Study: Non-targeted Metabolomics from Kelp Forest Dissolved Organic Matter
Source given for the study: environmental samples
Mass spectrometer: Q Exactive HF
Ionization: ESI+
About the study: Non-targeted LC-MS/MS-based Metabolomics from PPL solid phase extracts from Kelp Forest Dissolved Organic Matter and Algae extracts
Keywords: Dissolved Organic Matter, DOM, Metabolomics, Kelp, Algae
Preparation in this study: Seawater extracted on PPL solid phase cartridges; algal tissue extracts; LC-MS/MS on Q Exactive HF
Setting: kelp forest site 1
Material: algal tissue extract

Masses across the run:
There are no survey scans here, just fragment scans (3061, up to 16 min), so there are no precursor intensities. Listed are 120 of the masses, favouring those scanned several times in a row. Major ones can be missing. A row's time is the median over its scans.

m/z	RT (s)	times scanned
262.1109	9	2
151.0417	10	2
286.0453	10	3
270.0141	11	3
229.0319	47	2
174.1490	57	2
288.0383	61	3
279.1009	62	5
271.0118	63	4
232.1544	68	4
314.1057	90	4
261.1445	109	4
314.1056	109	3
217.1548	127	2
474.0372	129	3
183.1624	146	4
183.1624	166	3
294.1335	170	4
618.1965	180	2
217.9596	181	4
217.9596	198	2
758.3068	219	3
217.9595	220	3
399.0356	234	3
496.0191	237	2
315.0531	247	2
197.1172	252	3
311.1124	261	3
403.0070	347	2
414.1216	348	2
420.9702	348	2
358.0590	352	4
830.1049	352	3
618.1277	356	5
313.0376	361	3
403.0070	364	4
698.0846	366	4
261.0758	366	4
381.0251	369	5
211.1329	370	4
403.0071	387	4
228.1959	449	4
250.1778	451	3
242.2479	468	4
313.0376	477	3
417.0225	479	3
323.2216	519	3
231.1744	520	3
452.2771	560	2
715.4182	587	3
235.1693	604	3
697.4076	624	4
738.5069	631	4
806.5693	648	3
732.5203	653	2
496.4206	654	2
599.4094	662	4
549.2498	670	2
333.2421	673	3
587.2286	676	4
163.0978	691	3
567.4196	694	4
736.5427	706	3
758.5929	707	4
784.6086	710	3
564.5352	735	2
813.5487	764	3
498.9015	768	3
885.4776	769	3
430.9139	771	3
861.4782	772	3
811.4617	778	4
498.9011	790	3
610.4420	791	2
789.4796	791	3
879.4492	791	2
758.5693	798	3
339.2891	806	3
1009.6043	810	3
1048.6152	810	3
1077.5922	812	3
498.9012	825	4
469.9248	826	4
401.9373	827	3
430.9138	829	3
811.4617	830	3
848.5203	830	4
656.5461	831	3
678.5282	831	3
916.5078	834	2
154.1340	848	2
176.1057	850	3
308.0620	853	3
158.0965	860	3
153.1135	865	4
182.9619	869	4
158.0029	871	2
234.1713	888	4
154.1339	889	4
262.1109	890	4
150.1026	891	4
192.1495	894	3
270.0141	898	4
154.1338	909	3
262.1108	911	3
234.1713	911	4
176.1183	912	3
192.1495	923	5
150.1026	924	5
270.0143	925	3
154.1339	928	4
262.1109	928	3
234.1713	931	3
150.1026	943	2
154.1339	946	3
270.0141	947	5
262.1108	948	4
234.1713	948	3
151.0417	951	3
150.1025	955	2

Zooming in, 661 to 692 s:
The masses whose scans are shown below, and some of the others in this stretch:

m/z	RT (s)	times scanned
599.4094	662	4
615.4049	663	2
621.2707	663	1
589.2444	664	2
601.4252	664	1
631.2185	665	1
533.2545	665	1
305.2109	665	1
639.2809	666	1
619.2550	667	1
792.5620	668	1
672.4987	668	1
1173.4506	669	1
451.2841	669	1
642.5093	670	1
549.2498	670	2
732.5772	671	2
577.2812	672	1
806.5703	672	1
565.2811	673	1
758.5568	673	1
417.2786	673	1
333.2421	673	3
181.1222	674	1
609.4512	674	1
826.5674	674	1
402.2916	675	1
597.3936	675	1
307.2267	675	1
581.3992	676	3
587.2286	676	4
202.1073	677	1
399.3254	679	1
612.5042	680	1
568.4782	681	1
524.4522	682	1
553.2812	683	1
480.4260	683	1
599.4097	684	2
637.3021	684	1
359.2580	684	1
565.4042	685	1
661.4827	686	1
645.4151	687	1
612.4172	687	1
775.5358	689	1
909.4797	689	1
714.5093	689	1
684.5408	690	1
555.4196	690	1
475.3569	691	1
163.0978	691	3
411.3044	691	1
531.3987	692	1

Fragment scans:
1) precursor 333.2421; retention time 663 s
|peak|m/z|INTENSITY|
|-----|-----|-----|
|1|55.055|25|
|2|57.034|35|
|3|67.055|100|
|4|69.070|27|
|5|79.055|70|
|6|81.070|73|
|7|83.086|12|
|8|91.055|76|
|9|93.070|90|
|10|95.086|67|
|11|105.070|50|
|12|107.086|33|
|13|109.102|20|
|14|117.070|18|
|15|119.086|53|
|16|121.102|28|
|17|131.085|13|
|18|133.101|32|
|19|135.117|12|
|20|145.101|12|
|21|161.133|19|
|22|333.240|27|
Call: Composition C21H33O3+; not identified further. Confidence 1.00.
Peak assignments:
55.055 = C4H7+
57.034 = C3H5O+
67.055 = C5H7+
69.070 = C5H9+
79.055 = C6H7+
81.070 = C6H9+
83.086 = C6H11+
91.055 = C7H7+
93.070 = C7H9+
95.086 = C7H11+
105.070 = C8H9+
107.086 = C8H11+
109.102 = C8H13+
117.070 = C9H9+
119.086 = C9H11+
121.102 = C9H13+
131.085 = C10H11+
133.101 = C10H13+
135.117 = C10H15+
145.101 = C11H13+
161.133 = C12H17+
333.240 = C21H33O3+ (precursor)

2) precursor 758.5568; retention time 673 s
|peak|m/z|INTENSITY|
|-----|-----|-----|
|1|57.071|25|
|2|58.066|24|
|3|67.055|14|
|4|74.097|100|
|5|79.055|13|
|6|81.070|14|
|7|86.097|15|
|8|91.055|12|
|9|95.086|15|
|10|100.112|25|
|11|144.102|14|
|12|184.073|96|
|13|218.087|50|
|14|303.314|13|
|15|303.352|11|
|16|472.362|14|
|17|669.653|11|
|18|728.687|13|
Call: Small ions: 100.112 C6H14N+, 95.086 C7H11+, 91.055 C7H7+, 86.097 C5H12N+, 81.070 C6H9+, 79.055 C6H7+, 74.097 C4H12N+.

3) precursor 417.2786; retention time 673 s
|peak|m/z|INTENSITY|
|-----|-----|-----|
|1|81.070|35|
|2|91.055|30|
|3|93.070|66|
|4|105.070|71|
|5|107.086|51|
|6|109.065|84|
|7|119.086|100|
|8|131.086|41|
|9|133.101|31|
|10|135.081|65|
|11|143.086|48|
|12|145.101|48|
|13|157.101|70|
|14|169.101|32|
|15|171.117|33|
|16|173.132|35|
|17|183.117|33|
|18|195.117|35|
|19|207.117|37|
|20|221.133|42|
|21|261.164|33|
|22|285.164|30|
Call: Ranked ion formulas (unconfirmed): C29H37O2+, score 0.87; C21H41N2O4S+, score 0.13. Under C29H37O2+: peaks explained: 261.164 C20H21+, 221.133 C17H17+, 207.117 C16H15+, 195.117 C15H15+, 183.117 C14H15+, 173.132 C13H17+, 171.117 C13H15+, 169.101 C13H13+, 157.101 C12H13+, 145.101 C11H13+, 143.086 C11H11+, 135.081 C9H11O+, 133.101 C10H13+, 131.086 C10H11+, 119.086 C9H11+, 109.065 C7H9O+, 107.086 C8H11+, 105.070 C8H9+, 93.070 C7H9+, 91.055 C7H7+, 81.070 C6H9+.

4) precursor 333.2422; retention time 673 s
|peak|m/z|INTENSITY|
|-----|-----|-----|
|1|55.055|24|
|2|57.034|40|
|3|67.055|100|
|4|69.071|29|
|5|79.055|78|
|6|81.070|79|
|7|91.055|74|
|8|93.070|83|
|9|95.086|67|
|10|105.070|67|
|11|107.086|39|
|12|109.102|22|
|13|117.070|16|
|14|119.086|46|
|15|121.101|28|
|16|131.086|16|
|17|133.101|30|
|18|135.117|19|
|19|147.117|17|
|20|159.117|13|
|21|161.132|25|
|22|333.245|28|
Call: Composition C21H33O3+; not identified further. Confidence 1.00.
Peak assignments:
55.055 = C4H7+
57.034 = C3H5O+
67.055 = C5H7+
69.071 = C5H9+
79.055 = C6H7+
81.070 = C6H9+
91.055 = C7H7+
93.070 = C7H9+
95.086 = C7H11+
105.070 = C8H9+
107.086 = C8H11+
109.102 = C8H13+
117.070 = C9H9+
119.086 = C9H11+
121.101 = C9H13+
131.086 = C10H11+
133.101 = C10H13+
135.117 = C10H15+
147.117 = C11H15+
159.117 = C12H15+
161.132 = C12H17+
333.245 = C21H33O3+ (precursor)

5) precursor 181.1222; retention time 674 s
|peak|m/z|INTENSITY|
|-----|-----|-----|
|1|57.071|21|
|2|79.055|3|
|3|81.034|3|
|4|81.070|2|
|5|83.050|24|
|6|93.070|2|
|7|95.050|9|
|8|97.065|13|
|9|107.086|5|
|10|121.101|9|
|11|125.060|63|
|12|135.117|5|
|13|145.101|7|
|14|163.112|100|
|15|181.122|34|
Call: C11H17O2+; most likely C11H16O2 as [M+H]+. No structure assigned. Confidence 0.95.
Peak assignments:
57.071 = C4H9+
83.050 = C5H7O+
95.050 = C6H7O+
97.065 = C6H9O+
107.086 = C8H11+
121.101 = C9H13+
125.060 = C7H9O2+
135.117 = C10H15+
145.101 = C11H13+
163.112 = C11H15O+
181.122 = C11H17O2+ (precursor)
Chance of each structure for C11H16O2 [M+H]+:
3-methyl-1-(7-oxabicyclo[2.2.1]heptan-2-yl)but-2-en-1-one, CC(C)=CC(=O)C1CC2CCC1O2, p=0.06
2,2-dimethyl-5,6,7,8-tetrahydro-3H-chromen-4-one, CC1(C)CC(=O)C2=C(CCCC2)O1, p=0.06
CC(C)=CC(=O)CC1CCCC1=O (in silico), p=0.03
none of these, p=0.85

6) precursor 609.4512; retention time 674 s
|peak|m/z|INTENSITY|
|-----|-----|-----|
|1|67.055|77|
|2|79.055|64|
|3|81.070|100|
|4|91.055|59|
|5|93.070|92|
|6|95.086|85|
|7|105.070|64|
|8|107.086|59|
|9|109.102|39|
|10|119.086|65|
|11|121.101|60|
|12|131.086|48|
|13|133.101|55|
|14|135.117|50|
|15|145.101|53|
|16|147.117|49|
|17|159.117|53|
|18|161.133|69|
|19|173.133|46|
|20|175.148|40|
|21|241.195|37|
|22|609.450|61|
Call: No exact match. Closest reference: DG 36:6 ([M+H]+ 613.4827), shifted by -4.0313 (-H4). That gives C39H60O5 ([M+H]+). Probably four fewer hydrogens (two more double bonds or rings); the site is not known. The link is tentative.
Peak assignments:
67.055 = C5H7+
79.055 = C6H7+
81.070 = C6H9+
91.055 = C7H7+
93.070 = C7H9+
95.086 = C7H11+
105.070 = C8H9+
107.086 = C8H11+
109.102 = C8H13+
119.086 = C9H11+
121.101 = C9H13+
131.086 = C10H11+
133.101 = C10H13+
135.117 = C10H15+
145.101 = C11H13+
147.117 = C11H15+
159.117 = C12H15+
161.133 = C12H17+
173.133 = C13H17+
175.148 = C13H19+
609.450 = C39H61O5+ (precursor)

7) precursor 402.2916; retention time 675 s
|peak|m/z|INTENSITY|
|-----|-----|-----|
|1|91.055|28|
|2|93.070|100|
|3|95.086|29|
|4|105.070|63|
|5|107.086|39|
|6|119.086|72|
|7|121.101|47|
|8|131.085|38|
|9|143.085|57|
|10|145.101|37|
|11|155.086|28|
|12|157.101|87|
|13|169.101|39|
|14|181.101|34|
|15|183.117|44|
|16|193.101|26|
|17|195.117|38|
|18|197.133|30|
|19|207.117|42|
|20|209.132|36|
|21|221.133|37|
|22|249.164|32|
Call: Small ions: 155.086 C12H11+, 145.101 C11H13+, 131.085 C10H11+, 121.101 C9H13+, 119.086 C9H11+, 107.086 C8H11+, 105.070 C8H9+, 95.086 C7H11+, 93.070 C7H9+, 91.055 C7H7+. Often a marker: 91.055 (benzyl or tropylium); isomers are possible.

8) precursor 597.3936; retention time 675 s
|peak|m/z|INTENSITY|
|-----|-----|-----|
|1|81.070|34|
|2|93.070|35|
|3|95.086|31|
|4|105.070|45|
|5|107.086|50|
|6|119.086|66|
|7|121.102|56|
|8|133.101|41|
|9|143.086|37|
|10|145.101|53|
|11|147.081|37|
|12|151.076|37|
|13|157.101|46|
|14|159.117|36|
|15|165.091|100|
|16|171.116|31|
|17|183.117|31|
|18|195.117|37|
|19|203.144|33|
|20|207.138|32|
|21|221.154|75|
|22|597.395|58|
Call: Ion formula probably C40H53O4+. Confidence 0.86. Likely class: Prenol lipids.
Peak assignments:
81.070 = C6H9+
93.070 = C7H9+
95.086 = C7H11+
105.070 = C8H9+
107.086 = C8H11+
119.086 = C9H11+
121.102 = C9H13+
133.101 = C10H13+
143.086 = C11H11+
145.101 = C11H13+
147.081 = C10H11O+
151.076 = C9H11O2+
157.101 = C12H13+
159.117 = C12H15+
165.091 = C10H13O2+
171.116 = C13H15+
183.117 = C14H15+
195.117 = C15H15+
203.144 = C14H19O+
207.138 = C13H19O2+
221.154 = C14H21O2+
597.395 = C40H53O4+ (precursor)

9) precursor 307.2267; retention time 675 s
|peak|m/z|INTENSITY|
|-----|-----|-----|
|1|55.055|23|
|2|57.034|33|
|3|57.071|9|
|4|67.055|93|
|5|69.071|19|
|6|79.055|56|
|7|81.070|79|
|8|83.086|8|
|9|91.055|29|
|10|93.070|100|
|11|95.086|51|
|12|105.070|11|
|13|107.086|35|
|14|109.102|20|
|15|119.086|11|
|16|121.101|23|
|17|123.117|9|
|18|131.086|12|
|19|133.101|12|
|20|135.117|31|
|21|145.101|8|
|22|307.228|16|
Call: Composition C19H31O3+; not identified further. Confidence 1.00.
Peak assignments:
55.055 = C4H7+
57.034 = C3H5O+
57.071 = C4H9+
67.055 = C5H7+
69.071 = C5H9+
79.055 = C6H7+
81.070 = C6H9+
83.086 = C6H11+
91.055 = C7H7+
93.070 = C7H9+
95.086 = C7H11+
105.070 = C8H9+
107.086 = C8H11+
109.102 = C8H13+
119.086 = C9H11+
121.101 = C9H13+
123.117 = C9H15+
131.086 = C10H11+
133.101 = C10H13+
135.117 = C10H15+
145.101 = C11H13+
307.228 = C19H31O3+ (precursor)

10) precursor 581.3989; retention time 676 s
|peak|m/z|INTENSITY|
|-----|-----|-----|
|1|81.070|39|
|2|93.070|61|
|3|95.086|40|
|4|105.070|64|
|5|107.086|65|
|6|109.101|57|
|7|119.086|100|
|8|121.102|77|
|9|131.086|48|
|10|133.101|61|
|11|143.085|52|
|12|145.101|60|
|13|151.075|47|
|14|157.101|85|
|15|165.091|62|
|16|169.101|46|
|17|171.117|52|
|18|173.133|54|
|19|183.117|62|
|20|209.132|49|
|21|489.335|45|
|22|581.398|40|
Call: C40H53O3+; most likely C40H52O3 as [M+H]+. No structure assigned. Confidence 0.80.
Peak assignments:
81.070 = C6H9+
93.070 = C7H9+
95.086 = C7H11+
105.070 = C8H9+
107.086 = C8H11+
109.101 = C8H13+
119.086 = C9H11+
121.102 = C9H13+
131.086 = C10H11+
133.101 = C10H13+
143.085 = C11H11+
145.101 = C11H13+
151.075 = C9H11O2+
157.101 = C12H13+
165.091 = C10H13O2+
169.101 = C13H13+
171.117 = C13H15+
173.133 = C13H17+
183.117 = C14H15+
209.132 = C16H17+
581.398 = C40H53O3+ (precursor)

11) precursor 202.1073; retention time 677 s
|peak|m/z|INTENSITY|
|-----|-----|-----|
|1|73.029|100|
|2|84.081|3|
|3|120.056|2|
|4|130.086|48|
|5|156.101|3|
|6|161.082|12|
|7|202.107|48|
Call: Composition C9H16NO4+; not identified further. Confidence 0.99. Likely class: Carboxylic acids and derivatives.
Peak assignments:
73.029 = C3H5O2+
130.086 = C6H12NO2+
161.082 = C7H13O4+
202.107 = C9H16NO4+ (precursor)

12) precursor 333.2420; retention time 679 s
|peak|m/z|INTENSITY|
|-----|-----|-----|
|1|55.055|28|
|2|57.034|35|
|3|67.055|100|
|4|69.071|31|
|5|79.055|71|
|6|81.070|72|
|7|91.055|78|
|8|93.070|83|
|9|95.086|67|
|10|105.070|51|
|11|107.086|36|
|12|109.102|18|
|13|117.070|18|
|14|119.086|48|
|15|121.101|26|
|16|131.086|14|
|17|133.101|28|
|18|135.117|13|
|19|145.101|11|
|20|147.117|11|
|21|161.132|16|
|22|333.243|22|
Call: Composition C21H33O3+; not identified further. Confidence 1.00.
Peak assignments:
55.055 = C4H7+
57.034 = C3H5O+
67.055 = C5H7+
69.071 = C5H9+
79.055 = C6H7+
81.070 = C6H9+
91.055 = C7H7+
93.070 = C7H9+
95.086 = C7H11+
105.070 = C8H9+
107.086 = C8H11+
109.102 = C8H13+
117.070 = C9H9+
119.086 = C9H11+
121.101 = C9H13+
131.086 = C10H11+
133.101 = C10H13+
135.117 = C10H15+
145.101 = C11H13+
147.117 = C11H15+
161.132 = C12H17+
333.243 = C21H33O3+ (precursor)

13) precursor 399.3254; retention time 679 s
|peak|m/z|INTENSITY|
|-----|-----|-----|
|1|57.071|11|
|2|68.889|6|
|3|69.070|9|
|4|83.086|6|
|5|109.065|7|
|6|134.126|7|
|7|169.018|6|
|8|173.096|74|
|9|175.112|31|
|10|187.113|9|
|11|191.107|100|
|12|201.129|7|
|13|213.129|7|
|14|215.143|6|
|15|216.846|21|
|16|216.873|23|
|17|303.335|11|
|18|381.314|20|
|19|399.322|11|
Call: C27H43O2+; most likely C27H42O2 as [M+H]+. No structure assigned. Confidence 0.87. Likely class: Steroids and steroid derivatives.
Peak assignments:
57.071 = C4H9+
69.070 = C5H9+
83.086 = C6H11+
109.065 = C7H9O+
173.096 = C12H13O+
175.112 = C12H15O+
187.113 = C13H15O+
191.107 = C12H15O2+
201.129 = C14H17O+
215.143 = C15H19O+
Chance of each structure for C27H42O2 [M+H]+:
CC(C)CCCC(C)C1CCC2C3=C(CCC21C)C1(C)CCC(O)CC1=CC3=O, p=0.44
CC1=C(C=CC2=CCCC3(C)C2CCC3C(C)CCCC(C)C)CC(O)CC1=O, p=0.06
none of these, p=0.50

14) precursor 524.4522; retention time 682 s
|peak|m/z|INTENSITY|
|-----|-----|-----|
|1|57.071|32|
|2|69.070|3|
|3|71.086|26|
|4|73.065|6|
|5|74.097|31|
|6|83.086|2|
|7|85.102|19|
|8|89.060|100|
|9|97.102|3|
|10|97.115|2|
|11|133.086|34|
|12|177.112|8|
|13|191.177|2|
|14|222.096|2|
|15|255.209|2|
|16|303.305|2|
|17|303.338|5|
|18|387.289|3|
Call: Composition C28H62NO7+; not identified further. Confidence 0.99. Likely class: Organooxygen compounds.
Peak assignments:
57.071 = C4H9+
71.086 = C5H11+
73.065 = C4H9O+
85.102 = C6H13+

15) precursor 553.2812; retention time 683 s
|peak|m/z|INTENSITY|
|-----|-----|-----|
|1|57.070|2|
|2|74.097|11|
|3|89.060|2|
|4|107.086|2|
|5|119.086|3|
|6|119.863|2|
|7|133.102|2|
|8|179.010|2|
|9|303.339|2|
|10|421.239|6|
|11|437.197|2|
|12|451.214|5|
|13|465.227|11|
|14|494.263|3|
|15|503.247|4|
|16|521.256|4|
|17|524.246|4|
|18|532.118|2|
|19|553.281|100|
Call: Losses from the precursor: CH4O to 521.256. Small ions: 133.102 C10H13+, 119.086 C9H11+, 107.086 C8H11+, 89.060 C4H9O2+, 57.070 C4H9+. Often a marker: 89.060 (polyethylene glycol unit); isomers are possible.

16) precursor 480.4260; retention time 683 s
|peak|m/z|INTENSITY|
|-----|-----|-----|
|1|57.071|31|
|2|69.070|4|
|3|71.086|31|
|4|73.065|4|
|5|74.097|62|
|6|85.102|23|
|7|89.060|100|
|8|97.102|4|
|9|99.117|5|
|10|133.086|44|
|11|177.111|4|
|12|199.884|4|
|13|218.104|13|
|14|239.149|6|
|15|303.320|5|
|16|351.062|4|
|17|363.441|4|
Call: Composition C26H58NO6+; not identified further. Confidence 0.98. Likely class: Organooxygen compounds.
Peak assignments:
57.071 = C4H9+
69.070 = C5H9+
71.086 = C5H11+
73.065 = C4H9O+
85.102 = C6H13+
97.102 = C7H13+
99.117 = C7H15+
239.149 = C10H23O6+

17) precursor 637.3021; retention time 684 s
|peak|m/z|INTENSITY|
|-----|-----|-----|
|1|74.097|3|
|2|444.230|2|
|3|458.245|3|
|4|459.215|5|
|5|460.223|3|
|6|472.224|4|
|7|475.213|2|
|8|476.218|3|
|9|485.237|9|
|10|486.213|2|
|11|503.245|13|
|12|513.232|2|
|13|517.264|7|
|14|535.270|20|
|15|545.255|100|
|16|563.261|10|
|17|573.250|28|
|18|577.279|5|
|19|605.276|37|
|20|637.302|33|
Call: C37H41N4O6+; most likely C37H40N4O6 as [M+H]+. No structure assigned. Confidence 0.98. Likely class: Tetrapyrroles and derivatives.
Peak assignments:
535.270 = C30H37N3O6+•
545.255 = C31H35N3O6+•
573.250 = C35H33N4O4+
605.276 = C36H37N4O5+
637.302 = C37H41N4O6+ (precursor)
Chance of each structure for C37H40N4O6 [M+H]+:
C=Cc1c(C)c2cc3nc(c(CC(=O)OC)c4nc(cc5[nH]c(cc1[nH]2)c(C)c5CC)C(C)=C4C(=O)OC)C(=CCC(=O)OC)C3C, p=0.26
C=Cc1c(C)c2cc3nc(c(CCC(=O)OC)c4nc(cc5[nH]c(cc1[nH]2)c(C)c5CC)C(C)=C4C(=O)OC)C(CCC(=O)O)=C3C, p=0.03
none of these, p=0.71

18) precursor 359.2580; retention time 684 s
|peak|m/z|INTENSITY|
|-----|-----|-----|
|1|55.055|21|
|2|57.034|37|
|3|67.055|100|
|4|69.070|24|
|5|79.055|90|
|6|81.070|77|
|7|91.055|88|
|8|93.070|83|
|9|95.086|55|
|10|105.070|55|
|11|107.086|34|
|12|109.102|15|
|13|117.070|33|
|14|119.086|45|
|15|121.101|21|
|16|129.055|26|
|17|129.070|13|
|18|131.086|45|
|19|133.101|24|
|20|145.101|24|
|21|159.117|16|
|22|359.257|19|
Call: Composition C23H35O3+; not identified further. Confidence 1.00.
Peak assignments:
55.055 = C4H7+
57.034 = C3H5O+
67.055 = C5H7+
69.070 = C5H9+
79.055 = C6H7+
81.070 = C6H9+
91.055 = C7H7+
93.070 = C7H9+
95.086 = C7H11+
105.070 = C8H9+
107.086 = C8H11+
109.102 = C8H13+
117.070 = C9H9+
119.086 = C9H11+
121.101 = C9H13+
129.055 = C6H9O3+
129.070 = C10H9+
131.086 = C10H11+
133.101 = C10H13+
145.101 = C11H13+
159.117 = C12H15+
359.257 = C23H35O3+ (precursor)

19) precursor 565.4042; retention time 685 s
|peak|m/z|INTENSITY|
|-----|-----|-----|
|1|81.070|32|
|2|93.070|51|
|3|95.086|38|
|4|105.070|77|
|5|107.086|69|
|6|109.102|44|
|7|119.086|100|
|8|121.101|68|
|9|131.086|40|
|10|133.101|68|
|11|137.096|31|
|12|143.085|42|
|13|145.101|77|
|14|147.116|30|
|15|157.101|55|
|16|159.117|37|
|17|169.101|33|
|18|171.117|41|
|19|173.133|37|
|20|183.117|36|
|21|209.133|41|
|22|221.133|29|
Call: Tentatively CC(C#CC1=C(C)CC(O)CC1(C)C)=CC=CC(C)=CC=CC=C(C)C=CC=C(C)C#CC1C(C)=CC(O)CC1(C)C or a related isomer (C40H52O2, [M+H]+). Confidence 0.51. Likely class: Prenol lipids.
Peak assignments:
81.070 = C6H9+
93.070 = C7H9+
95.086 = C7H11+
105.070 = C8H9+
107.086 = C8H11+
109.102 = C8H13+
119.086 = C9H11+
121.101 = C9H13+
131.086 = C10H11+
133.101 = C10H13+
137.096 = C9H13O+
143.085 = C11H11+
145.101 = C11H13+
147.116 = C11H15+
157.101 = C12H13+
159.117 = C12H15+
169.101 = C13H13+
171.117 = C13H15+
173.133 = C13H17+
183.117 = C14H15+
209.133 = C16H17+
221.133 = C17H17+
Chance of each structure:
violaxanthin, CC(C=CC=C(C)C=CC12OC1(C)CC(O)CC2(C)C)=CC=CC=C(C)C=CC=C(C)C=CC12OC1(C)CC(O)CC2(C)C as [M+H-2H2O]+, p=0.05
CC(C#CC1=C(C)CC(O)CC1(C)C)=CC=CC(C)=CC=CC=C(C)C=CC=C(C)C#CC1C(C)=CC(O)CC1(C)C as [M+H]+, p=0.05
none of these, p=0.90

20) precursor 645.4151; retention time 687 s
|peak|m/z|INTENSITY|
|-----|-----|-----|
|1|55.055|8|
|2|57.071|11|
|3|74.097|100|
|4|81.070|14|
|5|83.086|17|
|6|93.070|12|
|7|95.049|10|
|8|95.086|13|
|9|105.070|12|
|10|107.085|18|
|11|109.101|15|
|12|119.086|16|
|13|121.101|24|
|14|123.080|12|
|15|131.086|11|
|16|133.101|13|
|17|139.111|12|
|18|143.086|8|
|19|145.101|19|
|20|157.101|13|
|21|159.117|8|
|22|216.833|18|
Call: Ion formula probably C41H57O6+. Confidence 0.60.
Peak assignments:
55.055 = C4H7+
57.071 = C4H9+
81.070 = C6H9+
83.086 = C6H11+
93.070 = C7H9+
95.049 = C6H7O+
95.086 = C7H11+
105.070 = C8H9+
107.085 = C8H11+
109.101 = C8H13+
119.086 = C9H11+
121.101 = C9H13+
123.080 = C8H11O+
131.086 = C10H11+
133.101 = C10H13+
139.111 = C9H15O+
143.086 = C11H11+
145.101 = C11H13+
157.101 = C12H13+
159.117 = C12H15+

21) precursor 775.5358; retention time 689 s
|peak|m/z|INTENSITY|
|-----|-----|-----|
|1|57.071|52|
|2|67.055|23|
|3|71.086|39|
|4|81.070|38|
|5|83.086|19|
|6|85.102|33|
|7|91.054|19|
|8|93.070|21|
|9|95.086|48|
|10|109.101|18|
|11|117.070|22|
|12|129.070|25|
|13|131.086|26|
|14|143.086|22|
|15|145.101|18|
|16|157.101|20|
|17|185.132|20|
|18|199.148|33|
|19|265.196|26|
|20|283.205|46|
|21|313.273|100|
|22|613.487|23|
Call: Small ions: 157.101 C12H13+, 143.086 C11H11+, 131.086 C10H11+, 129.070 C10H9+, 117.070 C9H9+, 109.101 C8H13+, 95.086 C7H11+, 93.070 C7H9+, 91.054 C7H7+, 85.102 C6H13+, 83.086 C6H11+, 81.070 C6H9+, 71.086 C5H11+, 67.055 C5H7+. Often a marker: 91.054 (benzyl or tropylium); isomers are possible.

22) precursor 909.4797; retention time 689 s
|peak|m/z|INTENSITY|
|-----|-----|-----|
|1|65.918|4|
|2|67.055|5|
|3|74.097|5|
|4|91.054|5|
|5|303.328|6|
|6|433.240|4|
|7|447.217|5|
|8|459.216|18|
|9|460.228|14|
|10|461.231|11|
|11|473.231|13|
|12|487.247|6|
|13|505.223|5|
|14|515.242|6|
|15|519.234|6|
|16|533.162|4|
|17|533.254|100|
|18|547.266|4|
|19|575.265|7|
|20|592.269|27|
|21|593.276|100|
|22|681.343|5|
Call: Small ions: 91.054 C7H7+, 74.097 C4H12N+.

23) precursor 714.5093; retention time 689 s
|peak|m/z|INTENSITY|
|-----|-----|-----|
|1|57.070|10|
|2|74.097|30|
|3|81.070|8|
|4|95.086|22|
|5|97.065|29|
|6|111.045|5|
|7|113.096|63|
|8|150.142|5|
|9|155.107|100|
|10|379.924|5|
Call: Ranked ion formulas (unconfirmed): C46H68NO5+, score 0.59. Under C46H68NO5+: fragment formulas: 155.107 C9H15O2+, 113.096 C7H13O+, 111.045 C6H7O2+, 97.065 C6H9O+, 95.086 C7H11+, 81.070 C6H9+, 74.097 C4H12N+, 57.070 C4H9+.

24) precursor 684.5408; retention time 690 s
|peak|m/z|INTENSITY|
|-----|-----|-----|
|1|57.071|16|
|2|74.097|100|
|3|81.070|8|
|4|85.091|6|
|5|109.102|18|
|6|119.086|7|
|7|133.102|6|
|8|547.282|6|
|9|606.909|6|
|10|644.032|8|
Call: Ranked ion formulas (unconfirmed): C39H74NO8+, score 0.59. The first would be C39H73NO8 as [M+H]+. Under C39H74NO8+: assigned product ions: 133.102 C10H13+, 119.086 C9H11+, 109.102 C8H13+, 81.070 C6H9+, 74.097 C4H12N+, 57.071 C4H9+.

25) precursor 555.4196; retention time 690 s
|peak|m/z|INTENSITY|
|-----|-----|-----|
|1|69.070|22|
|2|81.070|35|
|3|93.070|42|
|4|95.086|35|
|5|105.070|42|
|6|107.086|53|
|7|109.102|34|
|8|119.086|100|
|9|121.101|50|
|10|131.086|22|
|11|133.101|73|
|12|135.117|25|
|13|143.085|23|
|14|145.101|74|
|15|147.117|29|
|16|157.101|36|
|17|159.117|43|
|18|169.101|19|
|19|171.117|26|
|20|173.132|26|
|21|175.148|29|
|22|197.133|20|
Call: Composition C39H55O2+; not identified further. Confidence 0.98. Likely class: Prenol lipids.
Peak assignments:
69.070 = C5H9+
81.070 = C6H9+
93.070 = C7H9+
95.086 = C7H11+
105.070 = C8H9+
107.086 = C8H11+
109.102 = C8H13+
119.086 = C9H11+
121.101 = C9H13+
131.086 = C10H11+
133.101 = C10H13+
135.117 = C10H15+
143.085 = C11H11+
145.101 = C11H13+
147.117 = C11H15+
157.101 = C12H13+
159.117 = C12H15+
169.101 = C13H13+
171.117 = C13H15+
173.132 = C13H17+
175.148 = C13H19+
197.133 = C15H17+

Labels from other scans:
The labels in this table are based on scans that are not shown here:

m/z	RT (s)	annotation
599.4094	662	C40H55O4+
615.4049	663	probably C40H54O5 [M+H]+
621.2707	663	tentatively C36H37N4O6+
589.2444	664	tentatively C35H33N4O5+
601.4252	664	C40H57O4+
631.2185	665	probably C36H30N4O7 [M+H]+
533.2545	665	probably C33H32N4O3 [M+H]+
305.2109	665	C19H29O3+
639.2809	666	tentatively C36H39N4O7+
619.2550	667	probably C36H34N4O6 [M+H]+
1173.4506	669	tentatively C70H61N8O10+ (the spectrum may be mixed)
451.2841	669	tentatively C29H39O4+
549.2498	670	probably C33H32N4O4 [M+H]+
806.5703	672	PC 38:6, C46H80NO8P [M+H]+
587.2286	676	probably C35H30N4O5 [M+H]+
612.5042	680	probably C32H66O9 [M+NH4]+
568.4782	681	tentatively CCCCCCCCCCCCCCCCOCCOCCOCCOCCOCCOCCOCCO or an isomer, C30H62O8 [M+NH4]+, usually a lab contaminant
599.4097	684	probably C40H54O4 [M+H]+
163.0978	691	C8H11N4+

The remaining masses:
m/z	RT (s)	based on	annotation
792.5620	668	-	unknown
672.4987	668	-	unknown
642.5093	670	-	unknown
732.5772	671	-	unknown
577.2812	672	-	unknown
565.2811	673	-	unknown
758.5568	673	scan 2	unknown
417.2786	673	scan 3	unknown
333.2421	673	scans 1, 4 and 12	C21H33O3+
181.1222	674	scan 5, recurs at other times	probably C11H16O2 [M+H]+ (perhaps background, or a peak's tail)
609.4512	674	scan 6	probably C39H60O5 [M+H]+
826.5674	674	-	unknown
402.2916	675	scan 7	unknown
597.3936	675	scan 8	tentatively C40H53O4+
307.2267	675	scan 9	C19H31O3+
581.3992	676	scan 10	probably C40H52O3 [M+H]+
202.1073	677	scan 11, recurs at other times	C9H16NO4+ (perhaps background, or a peak's tail)
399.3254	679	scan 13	probably C27H42O2 [M+H]+
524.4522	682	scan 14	C28H62NO7+
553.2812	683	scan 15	unknown
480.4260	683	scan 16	C26H58NO6+
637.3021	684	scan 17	probably C37H40N4O6 [M+H]+
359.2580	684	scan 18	C23H35O3+
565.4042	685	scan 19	tentatively CC(C#CC1=C(C)CC(O)CC1(C)C)=CC=CC(C)=CC=CC=C(C)C=CC=C(C)C#CC1C(C)=CC(O)CC1(C)C or an isomer, C40H52O2 [M+H]+
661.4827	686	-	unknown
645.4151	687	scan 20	tentatively C41H57O6+
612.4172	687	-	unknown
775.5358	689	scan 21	unknown
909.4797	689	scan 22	unknown
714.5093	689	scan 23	unknown
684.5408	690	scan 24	unknown
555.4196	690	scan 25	C39H55O2+
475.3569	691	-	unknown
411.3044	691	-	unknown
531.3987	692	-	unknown